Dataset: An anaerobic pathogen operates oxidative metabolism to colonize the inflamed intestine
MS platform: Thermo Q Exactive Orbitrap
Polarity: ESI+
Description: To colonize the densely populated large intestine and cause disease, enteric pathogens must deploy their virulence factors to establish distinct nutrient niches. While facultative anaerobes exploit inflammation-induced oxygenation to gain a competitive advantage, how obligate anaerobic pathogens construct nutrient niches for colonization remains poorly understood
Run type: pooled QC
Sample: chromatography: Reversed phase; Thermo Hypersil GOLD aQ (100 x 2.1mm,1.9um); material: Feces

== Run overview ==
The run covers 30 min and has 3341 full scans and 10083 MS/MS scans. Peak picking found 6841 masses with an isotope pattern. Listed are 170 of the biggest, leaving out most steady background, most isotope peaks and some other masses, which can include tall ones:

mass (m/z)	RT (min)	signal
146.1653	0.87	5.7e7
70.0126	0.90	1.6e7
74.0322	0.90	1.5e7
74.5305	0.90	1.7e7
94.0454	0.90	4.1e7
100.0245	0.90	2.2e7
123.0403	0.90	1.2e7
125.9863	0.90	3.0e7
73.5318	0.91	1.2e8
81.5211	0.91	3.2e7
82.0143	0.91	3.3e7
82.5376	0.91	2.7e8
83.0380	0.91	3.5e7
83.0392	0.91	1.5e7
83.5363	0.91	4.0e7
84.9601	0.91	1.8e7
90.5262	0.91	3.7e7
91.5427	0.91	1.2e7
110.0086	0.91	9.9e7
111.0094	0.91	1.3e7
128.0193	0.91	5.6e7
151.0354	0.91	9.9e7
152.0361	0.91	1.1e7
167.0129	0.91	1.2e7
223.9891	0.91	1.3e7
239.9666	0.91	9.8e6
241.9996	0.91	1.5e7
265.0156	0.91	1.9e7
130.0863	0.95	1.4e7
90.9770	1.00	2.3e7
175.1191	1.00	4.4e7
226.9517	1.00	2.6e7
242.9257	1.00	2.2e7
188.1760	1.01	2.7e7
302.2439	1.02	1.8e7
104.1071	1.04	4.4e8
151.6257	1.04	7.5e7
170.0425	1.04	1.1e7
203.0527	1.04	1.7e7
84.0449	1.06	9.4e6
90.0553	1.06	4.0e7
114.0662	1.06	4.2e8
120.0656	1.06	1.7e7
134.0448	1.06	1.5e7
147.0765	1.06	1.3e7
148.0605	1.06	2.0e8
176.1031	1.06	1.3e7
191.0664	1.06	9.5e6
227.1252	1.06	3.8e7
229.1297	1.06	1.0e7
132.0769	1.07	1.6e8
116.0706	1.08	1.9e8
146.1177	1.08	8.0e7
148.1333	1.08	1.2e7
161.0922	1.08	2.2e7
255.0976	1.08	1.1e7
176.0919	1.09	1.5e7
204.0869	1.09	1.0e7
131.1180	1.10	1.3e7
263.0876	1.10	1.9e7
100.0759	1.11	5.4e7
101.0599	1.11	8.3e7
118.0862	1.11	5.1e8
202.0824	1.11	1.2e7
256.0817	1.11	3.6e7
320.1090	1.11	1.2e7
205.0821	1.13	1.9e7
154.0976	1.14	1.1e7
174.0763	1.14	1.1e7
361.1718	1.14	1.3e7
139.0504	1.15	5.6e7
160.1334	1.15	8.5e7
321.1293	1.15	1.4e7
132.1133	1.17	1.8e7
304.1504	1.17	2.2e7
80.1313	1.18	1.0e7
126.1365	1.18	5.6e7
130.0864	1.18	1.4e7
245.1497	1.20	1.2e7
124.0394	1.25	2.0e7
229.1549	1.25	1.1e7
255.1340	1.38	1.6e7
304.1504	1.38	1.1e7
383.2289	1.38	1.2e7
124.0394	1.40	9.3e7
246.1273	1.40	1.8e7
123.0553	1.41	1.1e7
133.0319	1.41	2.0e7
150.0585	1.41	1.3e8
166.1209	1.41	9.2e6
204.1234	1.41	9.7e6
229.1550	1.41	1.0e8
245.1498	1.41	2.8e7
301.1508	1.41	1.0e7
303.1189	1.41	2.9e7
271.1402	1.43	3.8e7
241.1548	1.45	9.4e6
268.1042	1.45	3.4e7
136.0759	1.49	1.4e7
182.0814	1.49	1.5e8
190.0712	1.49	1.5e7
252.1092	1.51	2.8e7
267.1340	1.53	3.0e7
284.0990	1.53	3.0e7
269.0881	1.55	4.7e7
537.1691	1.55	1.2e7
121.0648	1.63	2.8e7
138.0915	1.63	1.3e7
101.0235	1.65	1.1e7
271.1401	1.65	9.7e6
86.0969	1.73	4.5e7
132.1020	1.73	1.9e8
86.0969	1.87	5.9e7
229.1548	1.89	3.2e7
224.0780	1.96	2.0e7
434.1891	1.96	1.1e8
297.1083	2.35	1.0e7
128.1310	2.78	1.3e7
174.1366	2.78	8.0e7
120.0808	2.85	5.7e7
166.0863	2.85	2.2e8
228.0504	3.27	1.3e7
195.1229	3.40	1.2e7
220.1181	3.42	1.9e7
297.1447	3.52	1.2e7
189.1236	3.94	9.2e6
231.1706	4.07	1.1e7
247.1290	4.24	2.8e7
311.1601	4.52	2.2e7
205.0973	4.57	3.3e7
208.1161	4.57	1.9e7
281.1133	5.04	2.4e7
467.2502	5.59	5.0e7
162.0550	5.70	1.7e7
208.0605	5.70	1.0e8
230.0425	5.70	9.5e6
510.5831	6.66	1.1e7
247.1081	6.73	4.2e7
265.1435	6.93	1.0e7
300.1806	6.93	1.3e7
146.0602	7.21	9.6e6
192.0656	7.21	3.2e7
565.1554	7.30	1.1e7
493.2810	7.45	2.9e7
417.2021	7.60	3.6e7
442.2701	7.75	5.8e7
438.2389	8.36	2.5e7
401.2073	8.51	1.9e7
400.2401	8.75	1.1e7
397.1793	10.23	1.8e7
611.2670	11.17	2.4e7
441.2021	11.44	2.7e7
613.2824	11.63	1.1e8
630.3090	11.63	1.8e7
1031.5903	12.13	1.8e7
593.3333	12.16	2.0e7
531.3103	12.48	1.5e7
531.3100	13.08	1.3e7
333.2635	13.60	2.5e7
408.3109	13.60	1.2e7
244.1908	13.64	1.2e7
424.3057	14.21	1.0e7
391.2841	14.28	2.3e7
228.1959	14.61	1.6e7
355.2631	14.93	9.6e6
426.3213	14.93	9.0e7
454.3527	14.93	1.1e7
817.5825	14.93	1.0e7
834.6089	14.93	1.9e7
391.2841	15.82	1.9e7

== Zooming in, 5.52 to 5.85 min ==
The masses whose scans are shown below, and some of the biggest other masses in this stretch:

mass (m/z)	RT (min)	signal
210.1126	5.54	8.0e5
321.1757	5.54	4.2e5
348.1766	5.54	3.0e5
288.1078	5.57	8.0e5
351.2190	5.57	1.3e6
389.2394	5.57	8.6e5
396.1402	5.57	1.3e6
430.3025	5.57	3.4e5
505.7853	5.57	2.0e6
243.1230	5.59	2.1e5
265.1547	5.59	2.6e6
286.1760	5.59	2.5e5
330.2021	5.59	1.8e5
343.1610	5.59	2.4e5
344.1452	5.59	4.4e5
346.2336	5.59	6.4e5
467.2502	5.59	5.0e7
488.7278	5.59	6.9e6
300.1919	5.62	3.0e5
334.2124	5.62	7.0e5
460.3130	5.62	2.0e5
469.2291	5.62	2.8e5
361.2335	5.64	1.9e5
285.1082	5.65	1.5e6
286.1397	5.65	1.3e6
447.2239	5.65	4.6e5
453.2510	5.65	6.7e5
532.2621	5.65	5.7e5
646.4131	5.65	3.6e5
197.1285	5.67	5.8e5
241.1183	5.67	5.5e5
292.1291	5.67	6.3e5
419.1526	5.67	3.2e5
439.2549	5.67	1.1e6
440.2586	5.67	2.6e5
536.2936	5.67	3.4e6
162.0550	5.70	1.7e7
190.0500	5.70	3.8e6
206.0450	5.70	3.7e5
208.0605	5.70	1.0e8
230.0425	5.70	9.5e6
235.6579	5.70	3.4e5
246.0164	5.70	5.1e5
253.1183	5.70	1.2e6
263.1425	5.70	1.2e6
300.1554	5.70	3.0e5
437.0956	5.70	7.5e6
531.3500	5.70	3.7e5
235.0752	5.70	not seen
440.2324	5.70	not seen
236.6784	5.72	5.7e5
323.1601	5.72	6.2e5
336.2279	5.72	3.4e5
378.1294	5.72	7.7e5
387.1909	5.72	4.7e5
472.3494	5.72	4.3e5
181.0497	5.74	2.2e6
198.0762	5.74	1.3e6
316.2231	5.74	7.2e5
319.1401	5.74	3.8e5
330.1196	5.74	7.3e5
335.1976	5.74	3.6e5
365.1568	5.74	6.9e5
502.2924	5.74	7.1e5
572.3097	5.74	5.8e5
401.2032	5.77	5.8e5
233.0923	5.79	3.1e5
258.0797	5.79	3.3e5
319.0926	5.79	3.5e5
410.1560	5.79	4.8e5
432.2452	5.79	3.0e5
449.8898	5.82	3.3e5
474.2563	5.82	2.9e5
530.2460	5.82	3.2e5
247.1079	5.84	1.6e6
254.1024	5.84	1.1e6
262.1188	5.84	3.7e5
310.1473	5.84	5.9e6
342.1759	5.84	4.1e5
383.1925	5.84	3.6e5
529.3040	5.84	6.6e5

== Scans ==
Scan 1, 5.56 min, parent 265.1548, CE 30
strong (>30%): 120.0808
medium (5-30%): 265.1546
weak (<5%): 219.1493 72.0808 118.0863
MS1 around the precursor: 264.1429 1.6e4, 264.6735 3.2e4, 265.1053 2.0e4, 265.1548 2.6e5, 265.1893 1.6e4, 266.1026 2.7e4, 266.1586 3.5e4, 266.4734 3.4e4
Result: Likely Phenylalanylvaline, CC(C)C(NC(=O)C(N)Cc1ccccc1)C(=O)O or a close isomer (C14H20N2O3, [M+H]+). Confidence 0.81. Likely class: Carboxylic acids and derivatives.
Assigned peaks: m/z 72.0808 C4H10N+; m/z 120.0808 C8H10N+; m/z 219.1493 C13H19N2O+ (CH2O2 lost); m/z 265.1546 precursor

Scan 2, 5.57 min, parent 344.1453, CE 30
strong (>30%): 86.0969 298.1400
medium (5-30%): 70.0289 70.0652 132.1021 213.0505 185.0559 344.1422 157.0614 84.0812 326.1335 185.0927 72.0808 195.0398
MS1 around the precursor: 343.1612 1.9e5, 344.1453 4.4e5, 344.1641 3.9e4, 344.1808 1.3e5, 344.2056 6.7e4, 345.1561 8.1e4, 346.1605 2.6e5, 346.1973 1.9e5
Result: The ion is C14H22N3O7+. Another ion of the same compound would help confirm this. Confidence 0.97.
Assigned peaks: m/z 70.0289 C3H4NO+; m/z 70.0652 C4H8N+; m/z 72.0808 C4H10N+; m/z 84.0812 C5H10N+; m/z 86.0969 C5H12N+; m/z 132.1021 C6H14NO2+; m/z 157.0614 C6H9N2O3+; m/z 185.0559 C7H9N2O4+; m/z 185.0927 C8H13N2O3+; m/z 195.0398 C8H7N2O4+; m/z 213.0505 C8H9N2O5+; m/z 298.1400 C13H20N3O5+ (CH2O2 lost); m/z 344.1422 precursor

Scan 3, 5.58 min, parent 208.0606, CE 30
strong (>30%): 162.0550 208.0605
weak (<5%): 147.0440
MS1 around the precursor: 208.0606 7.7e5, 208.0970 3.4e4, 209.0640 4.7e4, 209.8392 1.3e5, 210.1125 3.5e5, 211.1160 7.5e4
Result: The ion is C10H10NO4+. Confidence 0.91.
Assigned peaks: m/z 162.0550 C9H8NO2+ (CH2O2 lost); m/z 208.0605 precursor

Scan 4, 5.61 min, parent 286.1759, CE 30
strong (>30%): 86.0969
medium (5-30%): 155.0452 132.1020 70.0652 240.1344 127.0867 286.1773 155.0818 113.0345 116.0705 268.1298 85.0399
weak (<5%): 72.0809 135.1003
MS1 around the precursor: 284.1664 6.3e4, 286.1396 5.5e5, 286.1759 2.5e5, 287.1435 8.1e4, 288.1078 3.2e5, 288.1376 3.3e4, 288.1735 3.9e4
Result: Likely formula C13H23N3O4 ([M+H]+, ion C13H24N3O4+). Confidence 0.99.
Assigned peaks: m/z 70.0652 C4H8N+; m/z 85.0399 C3H5N2O+; m/z 86.0969 C5H12N+; m/z 113.0345 C4H5N2O2+; m/z 116.0705 C5H10NO2+; m/z 127.0867 C6H11N2O+; m/z 132.1020 C6H14NO2+; m/z 155.0452 C6H7N2O3+; m/z 155.0818 C7H11N2O2+; m/z 240.1344 C11H18N3O3+ (C2H6O lost); m/z 286.1773 precursor

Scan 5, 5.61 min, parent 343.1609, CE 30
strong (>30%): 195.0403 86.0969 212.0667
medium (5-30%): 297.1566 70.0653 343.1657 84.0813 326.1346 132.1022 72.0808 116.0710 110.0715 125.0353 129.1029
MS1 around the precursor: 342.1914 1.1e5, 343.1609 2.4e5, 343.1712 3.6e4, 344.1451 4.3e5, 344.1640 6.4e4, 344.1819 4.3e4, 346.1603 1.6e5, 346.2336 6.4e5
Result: Likely formula C14H22N4O6 ([M+H]+, ion C14H23N4O6+). Confidence 0.98. Likely class: Carboxylic acids and derivatives.
Assigned peaks: m/z 70.0653 C4H8N+; m/z 72.0808 C4H10N+; m/z 84.0813 C5H10N+; m/z 86.0969 C5H12N+; m/z 110.0715 C5H8N3+; m/z 116.0710 C5H10NO2+; m/z 125.0353 C5H5N2O2+; m/z 129.1029 C6H13N2O+; m/z 132.1022 C6H14NO2+; m/z 195.0403 C8H7N2O4+; m/z 212.0667 C8H10N3O4+; m/z 297.1566 C13H21N4O4+ (CH2O2 lost); m/z 326.1346 C14H20N3O6+ (NH3 lost)

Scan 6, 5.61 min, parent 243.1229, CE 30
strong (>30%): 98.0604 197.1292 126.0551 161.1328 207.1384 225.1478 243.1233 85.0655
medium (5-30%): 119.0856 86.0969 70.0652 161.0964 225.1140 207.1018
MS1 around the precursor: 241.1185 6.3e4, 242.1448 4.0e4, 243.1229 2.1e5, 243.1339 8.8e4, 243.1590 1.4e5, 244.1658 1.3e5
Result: By mass alone: 119.0856 C9H11+, 98.0604 C5H8NO+, 86.0969 C5H12N+, 70.0652 C4H8N+. No formula scored well. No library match. The spectrum may be mixed.

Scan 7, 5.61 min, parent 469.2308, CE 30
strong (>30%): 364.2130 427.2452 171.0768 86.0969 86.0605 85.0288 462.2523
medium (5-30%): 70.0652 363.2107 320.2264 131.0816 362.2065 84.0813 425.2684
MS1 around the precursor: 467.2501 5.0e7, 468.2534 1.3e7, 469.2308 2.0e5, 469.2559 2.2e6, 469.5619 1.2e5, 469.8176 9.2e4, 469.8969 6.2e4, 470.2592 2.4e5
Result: By mass alone: 171.0768 C7H11N2O3+, 131.0816 C5H11N2O2+, 86.0969 C5H12N+, 86.0605 C4H8NO+, 85.0288 C4H5O2+, 84.0813 C5H10N+, 70.0652 C4H8N+. No formula scored well. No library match. The spectrum may be mixed.

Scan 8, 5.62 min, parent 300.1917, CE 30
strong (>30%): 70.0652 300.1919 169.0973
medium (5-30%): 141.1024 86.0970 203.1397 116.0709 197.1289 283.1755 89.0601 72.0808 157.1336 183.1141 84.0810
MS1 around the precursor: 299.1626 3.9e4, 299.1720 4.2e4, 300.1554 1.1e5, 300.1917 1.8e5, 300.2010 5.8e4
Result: Likely formula C14H25N3O4 ([M+H]+, ion C14H26N3O4+). Confidence 0.97.
Ranked candidates for C14H25N3O4 [M+H]+: Ala-Ile-Pro, CCC(C)C(NC(=O)C(C)N)C(=O)N1CCCC1C(=O)O (0.20); Ala-Leu-Pro, CC(C)CC(NC(=O)C(C)N)C(=O)N1CCCC1C(=O)O (0.07); something else (0.73)
Assigned peaks: m/z 70.0652 C4H8N+; m/z 72.0808 C4H10N+; m/z 84.0810 C5H10N+; m/z 86.0970 C5H12N+; m/z 116.0709 C5H10NO2+; m/z 141.1024 C7H13N2O+; m/z 157.1336 C8H17N2O+; m/z 169.0973 C8H13N2O2+; m/z 197.1289 C10H17N2O2+; m/z 203.1397 C9H19N2O3+ (C5H7NO lost); m/z 300.1919 precursor

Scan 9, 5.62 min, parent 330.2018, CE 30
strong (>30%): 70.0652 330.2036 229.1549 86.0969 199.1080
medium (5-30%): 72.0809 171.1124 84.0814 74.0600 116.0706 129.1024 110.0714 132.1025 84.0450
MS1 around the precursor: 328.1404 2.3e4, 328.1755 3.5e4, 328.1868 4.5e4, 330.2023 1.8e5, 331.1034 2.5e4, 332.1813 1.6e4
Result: Likely formula C15H27N3O5 ([M+H]+, ion C15H28N3O5+). Confidence 0.97.
Ranked candidates for C15H27N3O5 [M+H]+: Thr-Ile-Pro, CCC(C)C(NC(=O)C(N)C(C)O)C(=O)N1CCCC1C(=O)O (0.18); Thr-Pro-Ile, CCC(C)C(NC(=O)C1CCCN1C(=O)C(N)C(C)O)C(=O)O (0.04); something else (0.78)
Assigned peaks: m/z 70.0652 C4H8N+; m/z 72.0809 C4H10N+; m/z 74.0600 C3H8NO+; m/z 84.0450 C4H6NO+; m/z 84.0814 C5H10N+; m/z 86.0969 C5H12N+; m/z 110.0714 C5H8N3+; m/z 116.0706 C5H10NO2+; m/z 129.1024 C6H13N2O+; m/z 132.1025 C6H14NO2+; m/z 171.1124 C8H15N2O2+; m/z 199.1080 C9H15N2O3+; m/z 229.1549 C11H21N2O3+; m/z 330.2036 precursor

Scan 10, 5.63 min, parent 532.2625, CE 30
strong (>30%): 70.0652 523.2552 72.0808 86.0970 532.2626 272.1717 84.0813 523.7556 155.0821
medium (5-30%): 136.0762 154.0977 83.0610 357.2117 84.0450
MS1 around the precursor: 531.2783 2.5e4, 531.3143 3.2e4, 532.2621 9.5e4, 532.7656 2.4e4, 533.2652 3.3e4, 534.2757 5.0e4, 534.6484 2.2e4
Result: By mass alone: 155.0821 C7H11N2O2+, 154.0977 C7H12N3O+, 136.0762 C8H10NO+, 86.0970 C5H12N+, 84.0813 C5H10N+, 84.0450 C4H6NO+, 83.0610 C4H7N2+, 72.0808 C4H10N+, 70.0652 C4H8N+. No formula scored well. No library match.

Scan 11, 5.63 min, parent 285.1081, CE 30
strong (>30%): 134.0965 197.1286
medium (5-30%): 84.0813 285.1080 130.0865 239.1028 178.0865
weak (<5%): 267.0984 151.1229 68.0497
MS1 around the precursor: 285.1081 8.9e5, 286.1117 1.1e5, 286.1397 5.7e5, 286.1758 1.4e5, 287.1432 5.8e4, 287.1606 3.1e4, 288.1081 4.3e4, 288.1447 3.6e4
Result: Ion C12H17N2O6+; neutral C12H16N2O6, RDBE 6; structure open.
Assigned peaks: m/z 84.0813 C5H10N+; m/z 130.0865 C6H12NO2+; m/z 134.0965 C9H12N+; m/z 178.0865 C10H12NO2+; m/z 197.1286 C10H17N2O2+ (C2O4 lost); m/z 239.1028 C11H15N2O4+ (CH2O2 lost); m/z 285.1080 precursor

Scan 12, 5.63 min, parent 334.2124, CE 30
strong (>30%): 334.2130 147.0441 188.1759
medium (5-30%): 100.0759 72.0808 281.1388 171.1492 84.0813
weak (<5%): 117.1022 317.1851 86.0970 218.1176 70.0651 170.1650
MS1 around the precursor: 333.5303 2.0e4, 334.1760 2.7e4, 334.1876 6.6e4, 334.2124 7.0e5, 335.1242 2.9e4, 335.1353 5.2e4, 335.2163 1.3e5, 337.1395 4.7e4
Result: Likely formula C18H27N3O3 ([M+H]+, ion C18H28N3O3+). Confidence 0.98. Likely class: Cinnamic acids and derivatives.
Ranked candidates for C18H27N3O3 [M+H]+: CC(=O)NCCCNCCCCNC(=O)C=Cc1ccc(O)cc1 (in silico) (0.19); something else (0.81)
Assigned peaks: m/z 70.0651 C4H8N+; m/z 72.0808 C4H10N+; m/z 84.0813 C5H10N+; m/z 86.0970 C5H12N+; m/z 100.0759 C5H10NO+; m/z 117.1022 C5H13N2O+; m/z 147.0441 C9H7O2+; m/z 170.1650 C9H20N3+; m/z 171.1492 C9H19N2O+; m/z 188.1759 C9H22N3O+; m/z 218.1176 C13H16NO2+; m/z 334.2130 precursor

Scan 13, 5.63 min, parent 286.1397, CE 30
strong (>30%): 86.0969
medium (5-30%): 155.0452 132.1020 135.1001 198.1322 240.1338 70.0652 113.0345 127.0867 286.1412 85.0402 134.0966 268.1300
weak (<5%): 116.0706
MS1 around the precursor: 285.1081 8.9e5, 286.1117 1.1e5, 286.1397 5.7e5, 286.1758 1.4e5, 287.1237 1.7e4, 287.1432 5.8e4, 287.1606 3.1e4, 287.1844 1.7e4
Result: Likely formula C12H19N3O5 ([M+H]+, ion C12H20N3O5+). Confidence 0.89.
Ranked candidates for C12H19N3O5 [M+H]+: CC(C)CC(NC(=O)CCC1NC(=O)NC1=O)C(=O)O (0.25); something else (0.75)
Assigned peaks: m/z 70.0652 C4H8N+; m/z 85.0402 C3H5N2O+; m/z 86.0969 C5H12N+; m/z 113.0345 C4H5N2O2+; m/z 116.0706 C5H10NO2+; m/z 127.0867 C6H11N2O+; m/z 132.1020 C6H14NO2+; m/z 134.0966 C9H12N+; m/z 155.0452 C6H7N2O3+; m/z 240.1338 C11H18N3O3+ (CH2O2 lost); m/z 268.1300 C12H18N3O4+ (H2O lost); m/z 286.1412 precursor

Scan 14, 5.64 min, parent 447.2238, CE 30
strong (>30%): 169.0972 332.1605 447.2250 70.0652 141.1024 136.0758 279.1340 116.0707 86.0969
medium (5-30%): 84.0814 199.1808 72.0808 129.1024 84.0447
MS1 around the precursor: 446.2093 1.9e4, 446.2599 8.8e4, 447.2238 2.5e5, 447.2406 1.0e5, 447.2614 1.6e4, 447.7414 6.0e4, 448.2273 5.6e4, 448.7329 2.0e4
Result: Likely formula C22H30N4O6 ([M+H]+, ion C22H31N4O6+). Confidence 0.86.
Ranked candidates for C22H30N4O6 [M+H]+: CC(NC(=O)C1CCCN1)C(=O)NC(Cc1ccc(O)cc1)C(=O)N1CCCC1C(=O)O (in silico) (0.08); CC(N)C(=O)N1CCCC1C(=O)NC(Cc1ccc(O)cc1)C(=O)N1CCCC1C(=O)O (in silico) (0.07); something else (0.85)
Assigned peaks: m/z 70.0652 C4H8N+; m/z 72.0808 C4H10N+; m/z 84.0447 C4H6NO+; m/z 84.0814 C5H10N+; m/z 86.0969 C5H12N+; m/z 116.0707 C5H10NO2+; m/z 129.1024 C6H13N2O+; m/z 136.0758 C8H10NO+; m/z 141.1024 C7H13N2O+; m/z 169.0972 C8H13N2O2+; m/z 199.1808 C11H23N2O+; m/z 279.1340 C14H19N2O4+; m/z 332.1605 C17H22N3O4+; m/z 447.2250 precursor

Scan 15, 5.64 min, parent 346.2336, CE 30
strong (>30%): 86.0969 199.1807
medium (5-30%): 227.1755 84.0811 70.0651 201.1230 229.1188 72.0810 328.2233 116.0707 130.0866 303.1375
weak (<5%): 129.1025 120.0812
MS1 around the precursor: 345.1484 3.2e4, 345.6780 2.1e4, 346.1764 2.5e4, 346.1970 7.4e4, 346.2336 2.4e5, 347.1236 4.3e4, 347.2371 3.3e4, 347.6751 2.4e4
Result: Likely formula C16H31N3O5 ([M+H]+, ion C16H32N3O5+). Confidence 0.96. Likely class: Polypeptides.
Assigned peaks: m/z 70.0651 C4H8N+; m/z 72.0810 C4H10N+; m/z 84.0811 C5H10N+; m/z 86.0969 C5H12N+; m/z 116.0707 C5H10NO2+; m/z 120.0812 C8H10N+; m/z 129.1025 C6H13N2O+; m/z 130.0866 C6H12NO2+; m/z 199.1807 C11H23N2O+; m/z 201.1230 C9H17N2O3+; m/z 227.1755 C12H23N2O2+; m/z 229.1188 C10H17N2O4+; m/z 328.2233 C16H30N3O4+ (H2O lost)

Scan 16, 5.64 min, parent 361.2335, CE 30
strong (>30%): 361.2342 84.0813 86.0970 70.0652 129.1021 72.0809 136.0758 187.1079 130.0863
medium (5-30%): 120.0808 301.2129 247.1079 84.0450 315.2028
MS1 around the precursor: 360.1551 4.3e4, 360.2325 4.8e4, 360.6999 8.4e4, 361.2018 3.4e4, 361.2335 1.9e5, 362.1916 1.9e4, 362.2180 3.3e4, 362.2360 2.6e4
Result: Ion formula probably C17H33N2O6+. Confidence 0.54.
Assigned peaks: m/z 70.0652 C4H8N+; m/z 72.0809 C4H10N+; m/z 84.0450 C4H6NO+; m/z 84.0813 C5H10N+; m/z 86.0970 C5H12N+; m/z 120.0808 C8H10N+; m/z 129.1021 C6H13N2O+; m/z 130.0863 C6H12NO2+; m/z 136.0758 C8H10NO+; m/z 187.1079 C8H15N2O3+; m/z 301.2129 C15H29N2O4+ (C2H4O2 lost); m/z 361.2342 precursor

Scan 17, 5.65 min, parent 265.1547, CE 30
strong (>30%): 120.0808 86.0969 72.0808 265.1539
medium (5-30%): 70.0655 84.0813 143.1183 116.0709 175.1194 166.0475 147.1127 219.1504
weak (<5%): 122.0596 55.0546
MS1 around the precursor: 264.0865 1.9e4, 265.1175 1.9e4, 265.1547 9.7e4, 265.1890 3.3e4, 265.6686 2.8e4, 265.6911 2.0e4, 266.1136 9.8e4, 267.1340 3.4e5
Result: Likely formula C14H20N2O3 ([M+H]+, ion C14H21N2O3+). Confidence 0.92.
Ranked candidates for C14H20N2O3 [M+H]+: Phenylalanylvaline, CC(C)C(NC(=O)C(N)Cc1ccccc1)C(=O)O (0.22); CC(C)C(NC(=O)CNCc1ccccc1)C(=O)O (0.13); Valylphenylalanine, CC(C)C(N)C(=O)NC(Cc1ccccc1)C(=O)O (0.03); something else (0.62)
Assigned peaks: m/z 55.0546 C4H7+; m/z 70.0655 C4H8N+; m/z 72.0808 C4H10N+; m/z 84.0813 C5H10N+; m/z 86.0969 C5H12N+; m/z 116.0709 C5H10NO2+; m/z 120.0808 C8H10N+; m/z 122.0596 C7H8NO+; m/z 143.1183 C7H15N2O+; m/z 147.1127 C6H15N2O2+; m/z 219.1504 C13H19N2O+ (CH2O2 lost); m/z 265.1539 precursor

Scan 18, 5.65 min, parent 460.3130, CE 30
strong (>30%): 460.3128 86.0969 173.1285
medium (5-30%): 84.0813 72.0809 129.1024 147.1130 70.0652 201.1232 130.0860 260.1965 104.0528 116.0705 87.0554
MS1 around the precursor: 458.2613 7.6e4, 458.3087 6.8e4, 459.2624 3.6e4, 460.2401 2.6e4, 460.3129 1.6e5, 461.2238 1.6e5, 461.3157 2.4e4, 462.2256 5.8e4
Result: Likely formula C21H41N5O6 ([M+H]+, ion C21H42N5O6+). Confidence 0.95.
Assigned peaks: m/z 70.0652 C4H8N+; m/z 72.0809 C4H10N+; m/z 84.0813 C5H10N+; m/z 86.0969 C5H12N+; m/z 87.0554 C3H7N2O+; m/z 116.0705 C5H10NO2+; m/z 129.1024 C6H13N2O+; m/z 130.0860 C6H12NO2+; m/z 147.1130 C6H15N2O2+; m/z 173.1285 C8H17N2O2+; m/z 201.1232 C9H17N2O3+; m/z 260.1965 C12H26N3O3+; m/z 460.3128 precursor

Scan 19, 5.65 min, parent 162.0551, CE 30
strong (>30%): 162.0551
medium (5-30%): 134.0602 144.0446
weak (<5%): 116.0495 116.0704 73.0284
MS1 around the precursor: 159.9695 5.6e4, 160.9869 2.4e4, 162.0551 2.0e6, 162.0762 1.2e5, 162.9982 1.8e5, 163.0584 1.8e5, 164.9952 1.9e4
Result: Elutes with scan 3, whose fragments include this mass, so it may be a piece broken off in the ion source. Going by this scan only: The ion is C9H8NO2+. Confidence 1.00.
Assigned peaks: m/z 73.0284 C3H5O2+ (C6H3N lost); m/z 116.0495 C8H6N+ (CH2O2 lost); m/z 134.0602 C8H8NO+ (CO lost); m/z 144.0446 C9H6NO+ (H2O lost); m/z 162.0551 precursor

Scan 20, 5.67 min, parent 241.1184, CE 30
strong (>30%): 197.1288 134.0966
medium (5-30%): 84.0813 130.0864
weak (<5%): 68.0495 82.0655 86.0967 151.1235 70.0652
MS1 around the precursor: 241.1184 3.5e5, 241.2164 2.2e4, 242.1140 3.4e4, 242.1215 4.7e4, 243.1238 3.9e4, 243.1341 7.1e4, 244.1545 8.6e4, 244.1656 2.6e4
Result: Likely formula C11H16N2O4 ([M+H]+, ion C11H17N2O4+). Confidence 0.90. Likely class: Carboxylic acids and derivatives.
Ranked candidates for C11H16N2O4 [M+H]+: NC(CCCCn1cccc1C(=O)O)C(=O)O (in silico) (0.12); something else (0.88)
Assigned peaks: m/z 84.0813 C5H10N+; m/z 130.0864 C6H12NO2+; m/z 134.0966 C9H12N+; m/z 197.1288 C10H17N2O2+ (CO2 lost)

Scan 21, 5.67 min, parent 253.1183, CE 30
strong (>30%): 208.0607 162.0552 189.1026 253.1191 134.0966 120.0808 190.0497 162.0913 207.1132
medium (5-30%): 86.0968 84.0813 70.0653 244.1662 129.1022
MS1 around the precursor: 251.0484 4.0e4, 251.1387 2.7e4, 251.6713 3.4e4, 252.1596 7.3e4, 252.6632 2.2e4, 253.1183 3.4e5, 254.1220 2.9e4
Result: The ion is C12H17N2O4+. Confidence 0.95.
Assigned peaks: m/z 70.0653 C4H8N+; m/z 84.0813 C5H10N+; m/z 86.0968 C5H12N+; m/z 120.0808 C8H10N+; m/z 129.1022 C6H13N2O+; m/z 134.0966 C9H12N+; m/z 162.0552 C9H8NO2+ (C3H9NO2 lost); m/z 162.0913 C10H12NO+ (C2H5NO3 lost); m/z 189.1026 C11H13N2O+ (CH2O2 + H2O lost); m/z 190.0497 C10H8NO3+; m/z 207.1132 C11H15N2O2+ (CH2O2 lost); m/z 208.0607 C10H10NO4+ (C2H7N lost); m/z 253.1191 precursor

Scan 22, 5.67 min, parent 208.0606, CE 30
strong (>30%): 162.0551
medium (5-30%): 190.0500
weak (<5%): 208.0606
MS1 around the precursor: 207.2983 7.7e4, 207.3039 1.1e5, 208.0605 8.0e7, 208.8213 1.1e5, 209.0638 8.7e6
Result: Likely formula C10H9NO4 ([M+H]+, ion C10H10NO4+). Confidence 0.97.
Ranked candidates for C10H9NO4 [M+H]+: 2-(6-hydroxy-2-oxo-1,3-dihydroindol-3-yl)acetic acid, O=C(O)CC1C(=O)Nc2cc(O)ccc21 (0.10); 2-(5-hydroxy-2-oxo-1,3-dihydroindol-3-yl)acetic acid, O=C(O)CC1C(=O)Nc2ccc(O)cc21 (in silico) (0.04); something else (0.86)
Assigned peaks: m/z 162.0551 C9H8NO2+ (CH2O2 lost); m/z 190.0500 C10H8NO3+ (H2O lost); m/z 208.0606 precursor

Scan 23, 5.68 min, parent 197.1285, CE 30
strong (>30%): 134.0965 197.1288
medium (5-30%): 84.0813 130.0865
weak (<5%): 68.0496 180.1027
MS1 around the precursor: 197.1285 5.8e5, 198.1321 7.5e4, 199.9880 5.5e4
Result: Elutes with scan 20, whose fragments include this mass, so it may be a piece broken off in the ion source. From this scan alone: The ion is C10H17N2O2+. Confidence 1.00. Likely class: Carboxylic acids and derivatives.
Assigned peaks: m/z 84.0813 C5H10N+; m/z 130.0865 C6H12NO2+ (C4H5N lost); m/z 134.0965 C9H12N+ (CH5NO2 lost); m/z 197.1288 precursor

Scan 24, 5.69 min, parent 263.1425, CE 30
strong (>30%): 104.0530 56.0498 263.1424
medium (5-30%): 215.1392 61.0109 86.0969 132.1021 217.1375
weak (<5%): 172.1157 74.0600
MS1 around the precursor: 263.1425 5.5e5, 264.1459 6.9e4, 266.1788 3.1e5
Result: Likely formula C11H22N2O3S ([M+H]+, ion C11H23N2O3S+). Confidence 1.00. Likely class: Carboxylic acids and derivatives.
Assigned peaks: m/z 56.0498 C3H6N+; m/z 61.0109 C2H5S+; m/z 86.0969 C5H12N+; m/z 104.0530 C4H10NS+; m/z 132.1021 C6H14NO2+; m/z 172.1157 C9H18NS+ (C2H5NO3 lost); m/z 215.1392 C10H19N2O3+ (CH4S lost); m/z 217.1375 C10H21N2OS+ (CH2O2 lost); m/z 263.1424 precursor

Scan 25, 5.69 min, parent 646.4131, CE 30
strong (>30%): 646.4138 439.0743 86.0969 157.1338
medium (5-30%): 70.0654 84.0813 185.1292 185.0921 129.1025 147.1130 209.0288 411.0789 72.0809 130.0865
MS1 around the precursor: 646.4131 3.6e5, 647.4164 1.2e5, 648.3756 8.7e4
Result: By mass alone: 157.1338 C8H17N2O+, 147.1130 C6H15N2O2+, 130.0865 C6H12NO2+, 129.1025 C6H13N2O+, 86.0969 C5H12N+, 84.0813 C5H10N+, 72.0809 C4H10N+, 70.0654 C4H8N+. No formula scored well. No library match.

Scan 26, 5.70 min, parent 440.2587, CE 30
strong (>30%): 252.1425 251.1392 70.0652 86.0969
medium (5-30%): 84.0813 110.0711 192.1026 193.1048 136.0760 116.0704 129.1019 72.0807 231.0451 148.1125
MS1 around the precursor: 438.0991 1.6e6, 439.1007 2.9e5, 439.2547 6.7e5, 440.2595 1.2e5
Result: By mass alone: 148.1125 C10H14N+, 136.0760 C8H10NO+, 129.1019 C6H13N2O+, 116.0704 C5H10NO2+, 110.0711 C5H8N3+, 86.0969 C5H12N+, 84.0813 C5H10N+, 72.0807 C4H10N+, 70.0652 C4H8N+. Candidate ion formulas, none certain: C22H38N3O4S+, score 0.09. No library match.

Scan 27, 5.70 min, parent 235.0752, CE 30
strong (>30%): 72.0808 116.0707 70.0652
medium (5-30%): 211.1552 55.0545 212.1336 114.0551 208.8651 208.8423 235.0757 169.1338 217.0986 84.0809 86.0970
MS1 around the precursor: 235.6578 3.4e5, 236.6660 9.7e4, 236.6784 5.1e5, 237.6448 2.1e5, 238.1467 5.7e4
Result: By mass alone: 116.0707 C5H10NO2+, 114.0551 C5H8NO2+, 86.0970 C5H12N+, 84.0809 C5H10N+, 72.0808 C4H10N+, 70.0652 C4H8N+, 55.0545 C4H7+. Candidate ion formulas, none certain: C8H15N2O4S+, score 0.22. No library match.

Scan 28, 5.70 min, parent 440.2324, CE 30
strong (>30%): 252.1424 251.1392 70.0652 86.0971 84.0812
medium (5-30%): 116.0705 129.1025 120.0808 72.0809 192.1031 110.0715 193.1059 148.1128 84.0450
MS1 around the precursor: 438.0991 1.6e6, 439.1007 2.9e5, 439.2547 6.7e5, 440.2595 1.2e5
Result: By mass alone: 129.1025 C6H13N2O+, 120.0808 C8H10N+, 116.0705 C5H10NO2+, 110.0715 C5H8N3+, 86.0971 C5H12N+, 84.0812 C5H10N+, 84.0450 C4H6NO+, 72.0809 C4H10N+, 70.0652 C4H8N+. No formula scored well. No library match.

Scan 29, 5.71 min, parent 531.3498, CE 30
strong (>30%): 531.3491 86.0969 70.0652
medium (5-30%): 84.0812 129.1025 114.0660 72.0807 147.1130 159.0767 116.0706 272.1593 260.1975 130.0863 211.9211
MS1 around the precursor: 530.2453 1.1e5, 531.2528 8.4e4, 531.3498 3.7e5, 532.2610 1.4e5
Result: Likely formula C24H46N6O7 ([M+H]+, ion C24H47N6O7+). Confidence 0.94.
Assigned peaks: m/z 70.0652 C4H8N+; m/z 72.0807 C4H10N+; m/z 84.0812 C5H10N+; m/z 86.0969 C5H12N+; m/z 114.0660 C4H8N3O+; m/z 116.0706 C5H10NO2+; m/z 129.1025 C6H13N2O+; m/z 130.0863 C6H12NO2+; m/z 147.1130 C6H15N2O2+; m/z 159.0767 C6H11N2O3+; m/z 260.1975 C12H26N3O3+; m/z 272.1593 C10H20N6O3+•; m/z 531.3491 precursor

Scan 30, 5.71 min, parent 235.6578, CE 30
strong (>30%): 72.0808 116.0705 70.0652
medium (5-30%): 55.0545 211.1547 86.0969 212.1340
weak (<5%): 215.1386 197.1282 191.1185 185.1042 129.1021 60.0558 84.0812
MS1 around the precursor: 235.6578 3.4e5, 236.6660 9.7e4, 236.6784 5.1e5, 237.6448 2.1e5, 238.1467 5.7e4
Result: No formula scored well. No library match.

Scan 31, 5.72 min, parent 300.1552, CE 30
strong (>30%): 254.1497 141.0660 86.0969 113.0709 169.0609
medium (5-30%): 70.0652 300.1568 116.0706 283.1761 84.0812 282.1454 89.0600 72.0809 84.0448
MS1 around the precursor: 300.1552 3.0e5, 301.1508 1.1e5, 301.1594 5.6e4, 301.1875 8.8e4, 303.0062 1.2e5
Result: The ion is C13H22N3O5+. This scan alone may not settle the call. Confidence 0.97.
Assigned peaks: m/z 70.0652 C4H8N+; m/z 72.0809 C4H10N+; m/z 84.0448 C4H6NO+; m/z 84.0812 C5H10N+; m/z 86.0969 C5H12N+; m/z 89.0600 C4H9O2+; m/z 113.0709 C5H9N2O+; m/z 116.0706 C5H10NO2+; m/z 141.0660 C6H9N2O2+; m/z 169.0609 C7H9N2O3+; m/z 254.1497 C12H20N3O3+ (CH2O2 lost); m/z 282.1454 C13H20N3O4+ (H2O lost); m/z 300.1568 precursor

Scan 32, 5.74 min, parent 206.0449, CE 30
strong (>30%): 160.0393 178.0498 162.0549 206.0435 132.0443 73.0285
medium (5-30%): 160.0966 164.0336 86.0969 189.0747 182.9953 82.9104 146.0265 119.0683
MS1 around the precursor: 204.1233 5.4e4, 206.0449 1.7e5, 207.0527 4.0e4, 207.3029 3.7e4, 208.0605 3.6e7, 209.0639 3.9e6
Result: Likely formula C10H7NO4 ([M+H]+, ion C10H8NO4+). Confidence 0.86.
Assigned peaks: m/z 132.0443 C8H6NO+ (C2H2O3 lost); m/z 160.0393 C9H6NO2+ (CH2O2 lost); m/z 162.0549 C9H8NO2+ (CO2 lost); m/z 164.0336 C8H6NO3+ (C2H2O lost); m/z 178.0498 C9H8NO3+ (CO lost); m/z 206.0435 precursor

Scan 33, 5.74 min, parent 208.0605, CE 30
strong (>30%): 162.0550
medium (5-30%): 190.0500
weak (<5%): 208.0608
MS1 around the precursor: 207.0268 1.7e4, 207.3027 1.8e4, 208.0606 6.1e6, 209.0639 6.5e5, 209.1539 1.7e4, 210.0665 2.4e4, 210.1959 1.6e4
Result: Likely formula C10H9NO4 ([M+H]+, ion C10H10NO4+). Confidence 0.97.
Ranked candidates for C10H9NO4 [M+H]+: 2-(6-hydroxy-2-oxo-1,3-dihydroindol-3-yl)acetic acid, O=C(O)CC1C(=O)Nc2cc(O)ccc21 (0.10); 2-(5-hydroxy-2-oxo-1,3-dihydroindol-3-yl)acetic acid, O=C(O)CC1C(=O)Nc2ccc(O)cc21 (in silico) (0.04); something else (0.86)
Assigned peaks: m/z 162.0550 C9H8NO2+ (CH2O2 lost); m/z 190.0500 C10H8NO3+ (H2O lost); m/z 208.0608 precursor

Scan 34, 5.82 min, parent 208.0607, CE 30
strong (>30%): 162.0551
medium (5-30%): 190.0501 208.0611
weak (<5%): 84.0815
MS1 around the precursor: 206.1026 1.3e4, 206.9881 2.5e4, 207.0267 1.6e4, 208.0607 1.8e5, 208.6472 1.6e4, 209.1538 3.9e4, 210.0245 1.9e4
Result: Likely formula C10H9NO4 ([M+H]+, ion C10H10NO4+). Confidence 0.97.
Ranked candidates for C10H9NO4 [M+H]+: 2-(6-hydroxy-2-oxo-1,3-dihydroindol-3-yl)acetic acid, O=C(O)CC1C(=O)Nc2cc(O)ccc21 (0.10); 2-(5-hydroxy-2-oxo-1,3-dihydroindol-3-yl)acetic acid, O=C(O)CC1C(=O)Nc2ccc(O)cc21 (in silico) (0.04); something else (0.86)
Assigned peaks: m/z 162.0551 C9H8NO2+ (CH2O2 lost); m/z 190.0501 C10H8NO3+ (H2O lost); m/z 208.0611 precursor

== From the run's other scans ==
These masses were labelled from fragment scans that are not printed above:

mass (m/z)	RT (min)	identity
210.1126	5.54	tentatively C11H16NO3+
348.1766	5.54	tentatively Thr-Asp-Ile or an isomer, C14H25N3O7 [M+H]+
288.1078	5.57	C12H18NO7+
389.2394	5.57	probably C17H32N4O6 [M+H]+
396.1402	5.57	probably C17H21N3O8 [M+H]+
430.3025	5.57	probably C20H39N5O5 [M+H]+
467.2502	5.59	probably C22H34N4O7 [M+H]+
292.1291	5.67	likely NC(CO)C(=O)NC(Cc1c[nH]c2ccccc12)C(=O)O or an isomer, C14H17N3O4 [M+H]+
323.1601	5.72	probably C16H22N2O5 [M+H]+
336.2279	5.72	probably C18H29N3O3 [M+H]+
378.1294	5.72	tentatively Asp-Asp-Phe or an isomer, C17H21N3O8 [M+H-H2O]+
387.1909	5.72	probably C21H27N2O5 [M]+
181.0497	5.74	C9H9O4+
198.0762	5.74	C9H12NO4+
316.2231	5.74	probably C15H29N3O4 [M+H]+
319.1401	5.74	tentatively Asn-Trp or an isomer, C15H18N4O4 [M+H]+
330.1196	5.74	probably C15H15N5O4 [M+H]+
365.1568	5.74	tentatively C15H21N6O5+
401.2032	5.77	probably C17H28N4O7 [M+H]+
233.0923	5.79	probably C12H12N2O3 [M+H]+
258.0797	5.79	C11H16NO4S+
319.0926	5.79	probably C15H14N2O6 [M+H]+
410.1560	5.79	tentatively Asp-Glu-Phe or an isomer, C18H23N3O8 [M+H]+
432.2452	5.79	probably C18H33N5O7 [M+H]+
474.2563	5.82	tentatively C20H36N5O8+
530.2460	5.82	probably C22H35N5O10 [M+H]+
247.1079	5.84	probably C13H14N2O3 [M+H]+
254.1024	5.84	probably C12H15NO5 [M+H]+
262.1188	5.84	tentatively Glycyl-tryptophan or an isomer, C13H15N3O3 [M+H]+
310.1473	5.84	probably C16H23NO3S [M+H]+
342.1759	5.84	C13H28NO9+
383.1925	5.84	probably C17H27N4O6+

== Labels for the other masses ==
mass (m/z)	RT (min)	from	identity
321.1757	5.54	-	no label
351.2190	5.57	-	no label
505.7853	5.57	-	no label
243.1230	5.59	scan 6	no label
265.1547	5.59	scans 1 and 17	likely Phenylalanylvaline or an isomer, C14H20N2O3 [M+H]+
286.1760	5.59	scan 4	probably C13H23N3O4 [M+H]+
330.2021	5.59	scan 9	probably C15H27N3O5 [M+H]+
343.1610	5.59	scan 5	probably C14H22N4O6 [M+H]+
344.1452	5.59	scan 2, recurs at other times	probably C14H22N3O7+ (perhaps background, or a peak's tail)
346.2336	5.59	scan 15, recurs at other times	probably C16H31N3O5 [M+H]+ (perhaps background, or a peak's tail)
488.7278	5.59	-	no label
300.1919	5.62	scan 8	probably C14H25N3O4 [M+H]+
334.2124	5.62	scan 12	probably C18H27N3O3 [M+H]+
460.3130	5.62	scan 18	probably C21H41N5O6 [M+H]+
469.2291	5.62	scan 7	no label
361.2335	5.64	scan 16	tentatively C17H33N2O6+
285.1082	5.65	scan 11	C12H17N2O6+
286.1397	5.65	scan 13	probably C12H19N3O5 [M+H]+
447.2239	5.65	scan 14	probably C22H30N4O6 [M+H]+
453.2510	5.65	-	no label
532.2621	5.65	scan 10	no label
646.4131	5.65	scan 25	no label
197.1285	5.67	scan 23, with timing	C10H17N2O2+, probably an in-source fragment of the molecule that gives 241.1183 (C11H16N2O4)
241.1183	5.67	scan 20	probably C11H16N2O4 [M+H]+
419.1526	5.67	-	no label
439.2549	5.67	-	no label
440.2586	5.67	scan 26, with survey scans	probably an isotope peak of 439.2549
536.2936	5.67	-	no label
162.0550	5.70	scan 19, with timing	C9H8NO2+, probably an in-source fragment of the molecule that gives 208.0605 (C10H9NO4)
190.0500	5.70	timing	probably [M+H-H2O]+ of the molecule that gives 208.0605 (C10H9NO4)
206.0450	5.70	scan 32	probably C10H7NO4 [M+H]+
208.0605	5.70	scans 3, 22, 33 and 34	probably C10H9NO4 [M+H]+
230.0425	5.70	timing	probably [M+Na]+ of the molecule that gives 208.0605 (C10H9NO4)
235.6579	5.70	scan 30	no label
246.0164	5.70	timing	probably [M+K]+ of the molecule that gives 208.0605 (C10H9NO4)
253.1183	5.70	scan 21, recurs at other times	C12H17N2O4+ (perhaps background, or a peak's tail)
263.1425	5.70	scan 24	probably C11H22N2O3S [M+H]+
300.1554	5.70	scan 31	probably C13H22N3O5+
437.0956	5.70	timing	probably [2M+Na]+ of the molecule that gives 208.0605 (C10H9NO4)
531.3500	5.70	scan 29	probably C24H46N6O7 [M+H]+
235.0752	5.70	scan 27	no label
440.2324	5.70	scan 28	no label
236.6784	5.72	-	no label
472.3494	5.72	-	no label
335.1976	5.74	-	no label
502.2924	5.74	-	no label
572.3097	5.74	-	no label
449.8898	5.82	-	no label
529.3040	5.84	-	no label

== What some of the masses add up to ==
- At 5.67 min, 2 masses probably come from one molecule, C11H16N2O4: 241.1183 [M+H]+ and 197.1285 fragment.
- At 5.70 min, 6 masses probably come from one molecule, C10H9NO4: 208.0605 [M+H]+, 230.0425 [M+Na]+, 246.0164 [M+K]+, 190.0500 [M+H-H2O]+, 437.0956 [2M+Na]+ and 162.0550 fragment.